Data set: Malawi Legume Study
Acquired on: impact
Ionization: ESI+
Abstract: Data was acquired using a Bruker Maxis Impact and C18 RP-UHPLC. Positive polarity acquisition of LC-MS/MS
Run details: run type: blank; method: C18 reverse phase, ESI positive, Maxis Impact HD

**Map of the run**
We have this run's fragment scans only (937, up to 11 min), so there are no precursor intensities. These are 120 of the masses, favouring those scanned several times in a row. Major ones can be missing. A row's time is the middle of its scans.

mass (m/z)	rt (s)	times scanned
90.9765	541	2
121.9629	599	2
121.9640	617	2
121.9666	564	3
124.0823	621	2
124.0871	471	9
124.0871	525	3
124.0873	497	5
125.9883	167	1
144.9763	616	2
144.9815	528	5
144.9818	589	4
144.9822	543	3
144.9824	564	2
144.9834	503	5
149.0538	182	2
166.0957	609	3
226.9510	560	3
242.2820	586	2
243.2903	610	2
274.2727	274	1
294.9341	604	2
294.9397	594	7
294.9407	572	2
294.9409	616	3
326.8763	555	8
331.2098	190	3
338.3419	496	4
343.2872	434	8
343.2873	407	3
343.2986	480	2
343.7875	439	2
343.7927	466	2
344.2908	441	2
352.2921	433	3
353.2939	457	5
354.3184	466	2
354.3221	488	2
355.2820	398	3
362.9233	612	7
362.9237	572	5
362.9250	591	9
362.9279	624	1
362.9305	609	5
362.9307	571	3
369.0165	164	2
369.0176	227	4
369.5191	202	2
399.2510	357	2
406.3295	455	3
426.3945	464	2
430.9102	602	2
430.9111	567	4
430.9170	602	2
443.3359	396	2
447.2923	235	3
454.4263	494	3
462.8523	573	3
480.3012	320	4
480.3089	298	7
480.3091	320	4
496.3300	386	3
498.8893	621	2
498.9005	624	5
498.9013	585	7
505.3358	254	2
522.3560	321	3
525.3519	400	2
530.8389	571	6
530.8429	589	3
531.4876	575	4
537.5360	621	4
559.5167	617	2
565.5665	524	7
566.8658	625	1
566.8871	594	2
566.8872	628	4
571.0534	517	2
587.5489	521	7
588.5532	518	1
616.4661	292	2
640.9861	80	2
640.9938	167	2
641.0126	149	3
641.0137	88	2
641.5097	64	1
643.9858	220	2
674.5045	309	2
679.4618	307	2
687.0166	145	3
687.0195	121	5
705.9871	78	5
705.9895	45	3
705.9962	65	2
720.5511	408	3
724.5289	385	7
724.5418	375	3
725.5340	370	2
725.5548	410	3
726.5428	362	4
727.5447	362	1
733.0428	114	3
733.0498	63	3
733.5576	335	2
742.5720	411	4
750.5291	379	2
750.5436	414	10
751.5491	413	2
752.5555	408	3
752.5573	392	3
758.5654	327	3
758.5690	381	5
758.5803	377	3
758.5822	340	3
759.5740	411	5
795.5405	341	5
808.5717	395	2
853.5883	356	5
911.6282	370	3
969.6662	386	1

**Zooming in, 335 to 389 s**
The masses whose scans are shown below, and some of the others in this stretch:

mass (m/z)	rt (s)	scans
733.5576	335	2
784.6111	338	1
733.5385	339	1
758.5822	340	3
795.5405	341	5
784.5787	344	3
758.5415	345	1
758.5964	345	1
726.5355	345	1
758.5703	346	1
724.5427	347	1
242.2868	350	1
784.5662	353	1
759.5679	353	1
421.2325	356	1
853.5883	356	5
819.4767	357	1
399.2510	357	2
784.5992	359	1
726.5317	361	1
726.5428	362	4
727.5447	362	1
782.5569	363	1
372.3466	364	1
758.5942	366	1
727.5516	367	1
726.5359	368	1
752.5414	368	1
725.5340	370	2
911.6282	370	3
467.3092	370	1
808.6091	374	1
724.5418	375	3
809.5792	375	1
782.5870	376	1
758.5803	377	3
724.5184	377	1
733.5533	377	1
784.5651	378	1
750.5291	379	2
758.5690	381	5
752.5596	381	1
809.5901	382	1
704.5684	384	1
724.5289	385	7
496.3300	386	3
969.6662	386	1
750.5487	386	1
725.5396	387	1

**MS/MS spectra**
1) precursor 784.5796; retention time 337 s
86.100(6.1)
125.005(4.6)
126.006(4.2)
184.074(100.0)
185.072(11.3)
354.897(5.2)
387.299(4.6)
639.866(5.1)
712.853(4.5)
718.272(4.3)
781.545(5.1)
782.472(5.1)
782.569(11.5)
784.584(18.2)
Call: Probably PC 36:3, C44H82NO8P, as [M+H]+.
Peak assignments:
784.584 C44H83NO8P+ (precursor)
184.074 C5H15NO4P+

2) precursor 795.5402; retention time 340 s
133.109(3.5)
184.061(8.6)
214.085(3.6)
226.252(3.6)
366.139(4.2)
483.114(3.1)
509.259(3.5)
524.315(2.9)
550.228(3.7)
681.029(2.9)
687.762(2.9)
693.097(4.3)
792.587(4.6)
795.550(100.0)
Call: Best ion formula, uncertain: C39H80NaO14+. Another ion of the same compound would help confirm this.

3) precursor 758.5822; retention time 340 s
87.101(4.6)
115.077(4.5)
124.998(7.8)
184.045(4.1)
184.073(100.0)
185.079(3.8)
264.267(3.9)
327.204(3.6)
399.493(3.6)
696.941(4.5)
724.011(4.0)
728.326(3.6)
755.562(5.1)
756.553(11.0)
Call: A weak lead: SM 36:4;O3, C41H77N2O7P, [M+NH4]+.
Peak assignments:
124.998 C4HN2O3+
115.077 C6H11O2+

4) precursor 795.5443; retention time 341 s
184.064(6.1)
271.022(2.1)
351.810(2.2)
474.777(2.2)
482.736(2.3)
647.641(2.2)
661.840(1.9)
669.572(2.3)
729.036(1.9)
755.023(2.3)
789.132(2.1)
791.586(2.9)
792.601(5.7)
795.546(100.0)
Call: Best ion formula, uncertain: C39H80NaO14+. Another ion of the same compound would help confirm this.

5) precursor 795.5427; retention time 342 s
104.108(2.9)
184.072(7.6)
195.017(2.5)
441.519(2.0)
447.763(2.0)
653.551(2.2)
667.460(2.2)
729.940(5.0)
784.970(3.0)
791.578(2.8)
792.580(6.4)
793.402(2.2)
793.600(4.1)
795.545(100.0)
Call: Low-mass fragments fit 104.108 C5H14NO+. No confident formula. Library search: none.

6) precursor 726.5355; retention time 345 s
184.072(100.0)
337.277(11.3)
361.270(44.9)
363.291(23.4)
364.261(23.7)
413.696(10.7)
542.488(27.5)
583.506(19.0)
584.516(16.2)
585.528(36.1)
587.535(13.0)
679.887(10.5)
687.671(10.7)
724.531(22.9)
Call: No confident formula. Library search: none.

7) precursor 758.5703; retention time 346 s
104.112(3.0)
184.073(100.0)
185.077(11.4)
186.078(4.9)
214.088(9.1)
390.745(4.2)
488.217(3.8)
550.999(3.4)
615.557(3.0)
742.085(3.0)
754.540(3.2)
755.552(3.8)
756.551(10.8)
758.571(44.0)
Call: Level 3: PC 34:2 | C42H80NO8P | [M+H]+.
Peak assignments:
758.571 C42H81NO8P+ (precursor)
214.088 C13H12NO2+
184.073 C5H15NO4P+

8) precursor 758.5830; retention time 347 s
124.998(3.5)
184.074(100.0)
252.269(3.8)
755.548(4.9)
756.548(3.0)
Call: A weak lead: SM 36:4;O3, C41H77N2O7P, [M+NH4]+.
Peak assignments:
184.074 C5H15NO4P+

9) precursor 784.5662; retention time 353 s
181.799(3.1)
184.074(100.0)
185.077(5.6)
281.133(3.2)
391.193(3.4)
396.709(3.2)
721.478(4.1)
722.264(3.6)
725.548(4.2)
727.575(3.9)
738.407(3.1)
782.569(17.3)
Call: No confident formula. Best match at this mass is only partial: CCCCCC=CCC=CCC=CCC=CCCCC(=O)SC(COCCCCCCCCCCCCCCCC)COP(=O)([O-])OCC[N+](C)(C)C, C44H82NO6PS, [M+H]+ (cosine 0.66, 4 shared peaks).

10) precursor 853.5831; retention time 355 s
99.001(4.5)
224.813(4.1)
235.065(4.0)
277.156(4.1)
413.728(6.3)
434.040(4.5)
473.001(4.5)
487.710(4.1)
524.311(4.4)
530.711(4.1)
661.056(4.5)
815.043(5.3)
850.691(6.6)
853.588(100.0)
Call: Best ion formula, uncertain: C42H86NaO15+. Another ion of the same compound would help confirm this.

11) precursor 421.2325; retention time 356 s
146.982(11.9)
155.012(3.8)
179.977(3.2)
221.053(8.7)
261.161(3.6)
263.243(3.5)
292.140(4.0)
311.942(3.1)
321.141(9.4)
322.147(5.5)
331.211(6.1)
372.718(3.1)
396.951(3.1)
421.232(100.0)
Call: Tentatively Tri(butoxyethyl)phosphate, CCCCOCCOP(=O)(OCCOCCCC)OCCOCCCC (C18H39O7P, [M+Na]+).

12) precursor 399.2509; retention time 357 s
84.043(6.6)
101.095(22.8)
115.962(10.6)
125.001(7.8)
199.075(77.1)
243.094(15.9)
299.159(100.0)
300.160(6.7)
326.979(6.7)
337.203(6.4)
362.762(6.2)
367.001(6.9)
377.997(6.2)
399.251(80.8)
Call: Elutes with scan 11, and together they fit one molecule, C18H39O7P, as [M+Na]+ there and [M+H]+ here. The ion is then C18H40O7P+.

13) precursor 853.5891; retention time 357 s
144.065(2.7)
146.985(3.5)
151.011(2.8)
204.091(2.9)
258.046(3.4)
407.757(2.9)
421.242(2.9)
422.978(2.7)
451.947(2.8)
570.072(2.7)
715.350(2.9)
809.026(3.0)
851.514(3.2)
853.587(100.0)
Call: Ion formula C42H86NaO15+; adduct and structure open. Another ion of the same compound would help confirm this.

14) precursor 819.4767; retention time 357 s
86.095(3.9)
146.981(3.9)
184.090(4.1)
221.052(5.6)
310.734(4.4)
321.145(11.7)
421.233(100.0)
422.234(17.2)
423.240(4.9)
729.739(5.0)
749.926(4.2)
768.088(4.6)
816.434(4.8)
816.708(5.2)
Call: Appears at about the same time as scan 11, and together they fit one molecule, C18H39O7P, as [M+Na]+ there and [2M+Na]+ here. The ion is then C36H78NaO14P2+.

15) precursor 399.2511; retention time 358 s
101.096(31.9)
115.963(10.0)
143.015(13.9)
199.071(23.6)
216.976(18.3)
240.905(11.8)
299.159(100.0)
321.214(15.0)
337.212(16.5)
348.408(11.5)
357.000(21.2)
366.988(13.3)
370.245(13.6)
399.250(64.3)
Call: Comes out with scan 11, and together they fit one molecule, C18H39O7P, as [M+Na]+ there and [M+H]+ here. So this ion is probably C18H40O7P+.

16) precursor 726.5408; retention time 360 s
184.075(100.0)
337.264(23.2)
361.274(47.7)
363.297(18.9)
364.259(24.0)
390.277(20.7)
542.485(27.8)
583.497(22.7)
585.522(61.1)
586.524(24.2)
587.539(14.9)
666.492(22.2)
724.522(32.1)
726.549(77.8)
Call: Best ion formula, uncertain: C41H77NO7P+. Another ion of the same compound would help confirm this.
Peak assignments:
726.549 C41H77NO7P+ (precursor)
587.539 C39H71O3+
585.522 C39H69O3+
364.259 C18H39NO4P+
361.274 C23H37O3+

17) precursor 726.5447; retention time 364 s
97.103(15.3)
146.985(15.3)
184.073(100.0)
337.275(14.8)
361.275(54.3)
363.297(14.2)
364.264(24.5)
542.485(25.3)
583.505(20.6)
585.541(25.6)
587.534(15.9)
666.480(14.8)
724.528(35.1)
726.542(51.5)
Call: Best ion formula, uncertain: C41H77NO7P+. Class: Glycerophospholipids.
Peak assignments:
726.542 C41H77NO7P+ (precursor)
583.505 C39H67O3+
361.275 C23H37O3+
337.275 C21H37O3+
184.073 C5H15NO4P+
146.985 C4H4O4P+
97.103 C7H13+

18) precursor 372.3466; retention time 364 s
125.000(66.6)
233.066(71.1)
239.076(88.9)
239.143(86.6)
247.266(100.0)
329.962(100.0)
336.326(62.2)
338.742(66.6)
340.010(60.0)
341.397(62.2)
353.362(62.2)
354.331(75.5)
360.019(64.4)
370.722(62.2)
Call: Best ion formula, uncertain: C22H46NO3+. Some main peaks are unassigned, so the spectrum may be mixed.

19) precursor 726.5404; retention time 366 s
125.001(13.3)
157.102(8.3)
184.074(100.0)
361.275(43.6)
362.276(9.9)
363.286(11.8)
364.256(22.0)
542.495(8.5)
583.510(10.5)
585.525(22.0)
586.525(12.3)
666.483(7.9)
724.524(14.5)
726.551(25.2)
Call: Best ion formula, uncertain: C41H77NO7P+.
Peak assignments:
726.551 C41H77NO7P+ (precursor)
666.483 C38H69NO6P+
585.525 C39H69O3+
583.510 C39H67O3+
542.495 C36H64NO2+
361.275 C23H37O3+
184.074 C5H15NO4P+
157.102 C12H13+
125.001 C2H6O4P+

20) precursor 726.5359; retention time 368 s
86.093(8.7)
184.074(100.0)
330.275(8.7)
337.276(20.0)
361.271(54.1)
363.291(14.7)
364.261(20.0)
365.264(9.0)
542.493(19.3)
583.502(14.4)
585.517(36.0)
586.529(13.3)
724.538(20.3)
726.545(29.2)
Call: Precursor loses C2H8NO4P to 585.517. No confident formula. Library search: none.

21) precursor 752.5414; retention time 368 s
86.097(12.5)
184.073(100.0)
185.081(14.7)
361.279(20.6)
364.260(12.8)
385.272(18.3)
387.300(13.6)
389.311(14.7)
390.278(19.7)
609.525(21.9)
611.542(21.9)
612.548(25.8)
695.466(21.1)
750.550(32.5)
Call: Low-mass fragments fit 86.097 C5H12N+. No confident formula. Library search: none.

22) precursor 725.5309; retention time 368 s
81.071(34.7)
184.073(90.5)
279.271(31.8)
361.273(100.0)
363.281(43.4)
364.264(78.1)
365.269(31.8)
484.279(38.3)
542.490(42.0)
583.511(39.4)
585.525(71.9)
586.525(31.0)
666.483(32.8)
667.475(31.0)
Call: No confident formula. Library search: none.

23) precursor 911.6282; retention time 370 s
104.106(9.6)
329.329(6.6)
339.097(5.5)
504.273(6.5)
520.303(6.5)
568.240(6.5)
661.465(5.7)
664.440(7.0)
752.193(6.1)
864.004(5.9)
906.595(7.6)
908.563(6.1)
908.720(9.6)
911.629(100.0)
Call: Best ion formula, uncertain: C45H92NaO16+. Another ion of the same compound would help confirm this.

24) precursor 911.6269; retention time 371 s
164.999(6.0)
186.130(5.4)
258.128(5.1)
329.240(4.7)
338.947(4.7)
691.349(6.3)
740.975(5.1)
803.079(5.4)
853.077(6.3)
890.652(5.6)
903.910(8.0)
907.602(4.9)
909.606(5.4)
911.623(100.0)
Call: Best ion formula, uncertain: C45H92NaO16+. Another ion of the same compound would help confirm this.

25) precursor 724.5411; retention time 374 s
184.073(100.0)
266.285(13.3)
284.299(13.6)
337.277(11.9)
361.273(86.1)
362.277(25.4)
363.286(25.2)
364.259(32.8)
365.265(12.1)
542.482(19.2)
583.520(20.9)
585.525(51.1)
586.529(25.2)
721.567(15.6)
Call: Precursor loses C2H8NO4P to 583.520. No confident formula. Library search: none.

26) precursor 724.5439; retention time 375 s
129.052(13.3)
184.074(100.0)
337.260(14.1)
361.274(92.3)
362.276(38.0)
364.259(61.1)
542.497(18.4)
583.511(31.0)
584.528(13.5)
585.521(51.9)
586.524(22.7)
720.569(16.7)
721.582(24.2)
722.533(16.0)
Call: No confident formula. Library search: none.

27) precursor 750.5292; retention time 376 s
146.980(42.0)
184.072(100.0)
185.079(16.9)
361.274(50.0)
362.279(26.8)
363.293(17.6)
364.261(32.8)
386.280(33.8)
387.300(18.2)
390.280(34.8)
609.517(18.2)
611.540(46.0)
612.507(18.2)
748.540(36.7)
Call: No confident formula. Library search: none.

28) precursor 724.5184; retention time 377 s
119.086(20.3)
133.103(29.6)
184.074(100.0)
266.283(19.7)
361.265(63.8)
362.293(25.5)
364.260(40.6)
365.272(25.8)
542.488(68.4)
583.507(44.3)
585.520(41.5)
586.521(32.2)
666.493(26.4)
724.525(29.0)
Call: Low-mass fragments fit 119.086 C9H11+. No confident formula. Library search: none.

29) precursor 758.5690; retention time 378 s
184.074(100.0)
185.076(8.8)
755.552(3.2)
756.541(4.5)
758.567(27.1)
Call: [M+H]+ of PC 34:2, C42H80NO8P (rule-based lipid annotation).
Peak assignments:
758.567 C42H81NO8P+ (precursor)
184.074 C5H15NO4P+

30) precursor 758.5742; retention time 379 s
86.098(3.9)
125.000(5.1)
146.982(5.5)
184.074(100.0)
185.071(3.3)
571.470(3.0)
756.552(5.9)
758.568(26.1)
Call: A weak lead: PC 34:2, C42H80NO8P, [M+H]+.
Peak assignments:
758.568 C42H81NO8P+ (precursor)
184.074 C5H15NO4P+
125.000 C2H6O4P+

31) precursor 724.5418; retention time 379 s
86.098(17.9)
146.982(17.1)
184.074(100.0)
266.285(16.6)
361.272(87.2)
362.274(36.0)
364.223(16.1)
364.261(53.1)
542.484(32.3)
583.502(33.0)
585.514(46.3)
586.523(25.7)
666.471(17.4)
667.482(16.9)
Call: Low-mass fragments fit 86.098 C5H12N+. No confident formula. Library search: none.

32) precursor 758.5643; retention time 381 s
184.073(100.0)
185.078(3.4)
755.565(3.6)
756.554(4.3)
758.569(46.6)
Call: A weak lead: PC 34:2, C42H80NO8P, [M+H]+.
Peak assignments:
758.569 C42H81NO8P+ (precursor)
184.073 C5H15NO4P+

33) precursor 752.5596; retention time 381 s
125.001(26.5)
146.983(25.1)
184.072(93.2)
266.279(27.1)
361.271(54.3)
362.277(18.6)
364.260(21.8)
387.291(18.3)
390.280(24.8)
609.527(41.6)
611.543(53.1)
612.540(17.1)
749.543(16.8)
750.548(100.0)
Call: Best ion formula, uncertain: C43H79NO7P+. Class: Glycerophospholipids.
Peak assignments:
611.543 C41H71O3+
387.291 C25H39O3+
364.260 C18H39NO4P+
184.072 C5H15NO4P+
146.983 C4H4O4P+
125.001 C2H6O4P+

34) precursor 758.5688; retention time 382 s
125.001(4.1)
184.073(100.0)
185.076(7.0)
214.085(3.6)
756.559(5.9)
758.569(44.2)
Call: Lipid: PC 34:2 (C42H80NO8P, [M+H]+).
Peak assignments:
758.569 C42H81NO8P+ (precursor)
184.073 C5H15NO4P+
125.001 C2H6O4P+

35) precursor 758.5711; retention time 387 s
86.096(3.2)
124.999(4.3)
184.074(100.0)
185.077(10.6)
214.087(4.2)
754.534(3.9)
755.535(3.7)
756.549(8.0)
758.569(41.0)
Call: A weak lead: PC 34:2, C42H80NO8P, [M+H]+.
Peak assignments:
758.569 C42H81NO8P+ (precursor)
214.087 C13H12NO2+
184.074 C5H15NO4P+
124.999 C2H6O4P+

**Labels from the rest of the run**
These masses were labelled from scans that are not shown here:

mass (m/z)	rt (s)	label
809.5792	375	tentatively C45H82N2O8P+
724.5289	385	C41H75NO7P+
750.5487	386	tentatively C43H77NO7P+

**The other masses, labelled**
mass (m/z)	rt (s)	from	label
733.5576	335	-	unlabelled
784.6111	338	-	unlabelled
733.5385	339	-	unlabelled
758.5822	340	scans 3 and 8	tentatively SM 36:4;O3, C41H77N2O7P [M+NH4]+
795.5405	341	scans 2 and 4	tentatively C39H80NaO14+
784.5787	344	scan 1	likely PC 36:3, C44H82NO8P [M+H]+
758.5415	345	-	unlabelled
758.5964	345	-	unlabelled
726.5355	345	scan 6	unlabelled
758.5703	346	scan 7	PC 34:2, C42H80NO8P [M+H]+
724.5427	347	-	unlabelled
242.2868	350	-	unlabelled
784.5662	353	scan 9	unlabelled
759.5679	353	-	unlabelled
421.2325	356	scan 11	tentatively Tri(butoxyethyl)phosphate, C18H39O7P [M+Na]+, usually a lab contaminant
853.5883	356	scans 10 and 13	tentatively C42H86NaO15+
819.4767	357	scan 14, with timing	probably [2M+Na]+ of the molecule that gives 421.2325 (tentatively Tri(butoxyethyl)phosphate), usually a lab contaminant
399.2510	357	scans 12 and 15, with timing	probably [M+H]+ of the molecule that gives 421.2325 (tentatively Tri(butoxyethyl)phosphate), usually a lab contaminant
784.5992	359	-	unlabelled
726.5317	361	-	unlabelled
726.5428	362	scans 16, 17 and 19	tentatively C41H77NO7P+
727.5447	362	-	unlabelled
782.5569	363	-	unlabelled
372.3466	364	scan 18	tentatively C22H46NO3+ (the spectrum may be mixed)
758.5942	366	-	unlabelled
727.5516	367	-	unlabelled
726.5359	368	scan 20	unlabelled
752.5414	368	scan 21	unlabelled
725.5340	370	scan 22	unlabelled
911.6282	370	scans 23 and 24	tentatively C45H92NaO16+
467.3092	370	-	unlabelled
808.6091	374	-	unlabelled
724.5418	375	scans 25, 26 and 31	unlabelled
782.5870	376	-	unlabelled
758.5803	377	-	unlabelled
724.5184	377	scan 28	unlabelled
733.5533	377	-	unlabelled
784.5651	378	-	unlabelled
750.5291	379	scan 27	unlabelled
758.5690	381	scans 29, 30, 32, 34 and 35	PC 34:2, C42H80NO8P [M+H]+
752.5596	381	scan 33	tentatively C43H79NO7P+
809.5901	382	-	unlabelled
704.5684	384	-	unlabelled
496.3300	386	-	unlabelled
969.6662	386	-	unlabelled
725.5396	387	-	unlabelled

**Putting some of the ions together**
- At 356 s, 3 masses probably come from one molecule, tentatively Tri(butoxyethyl)phosphate (C18H39O7P), usually a lab contaminant: 421.2325 [M+Na]+, 399.2510 [M+H]+ and 819.4767 [2M+Na]+.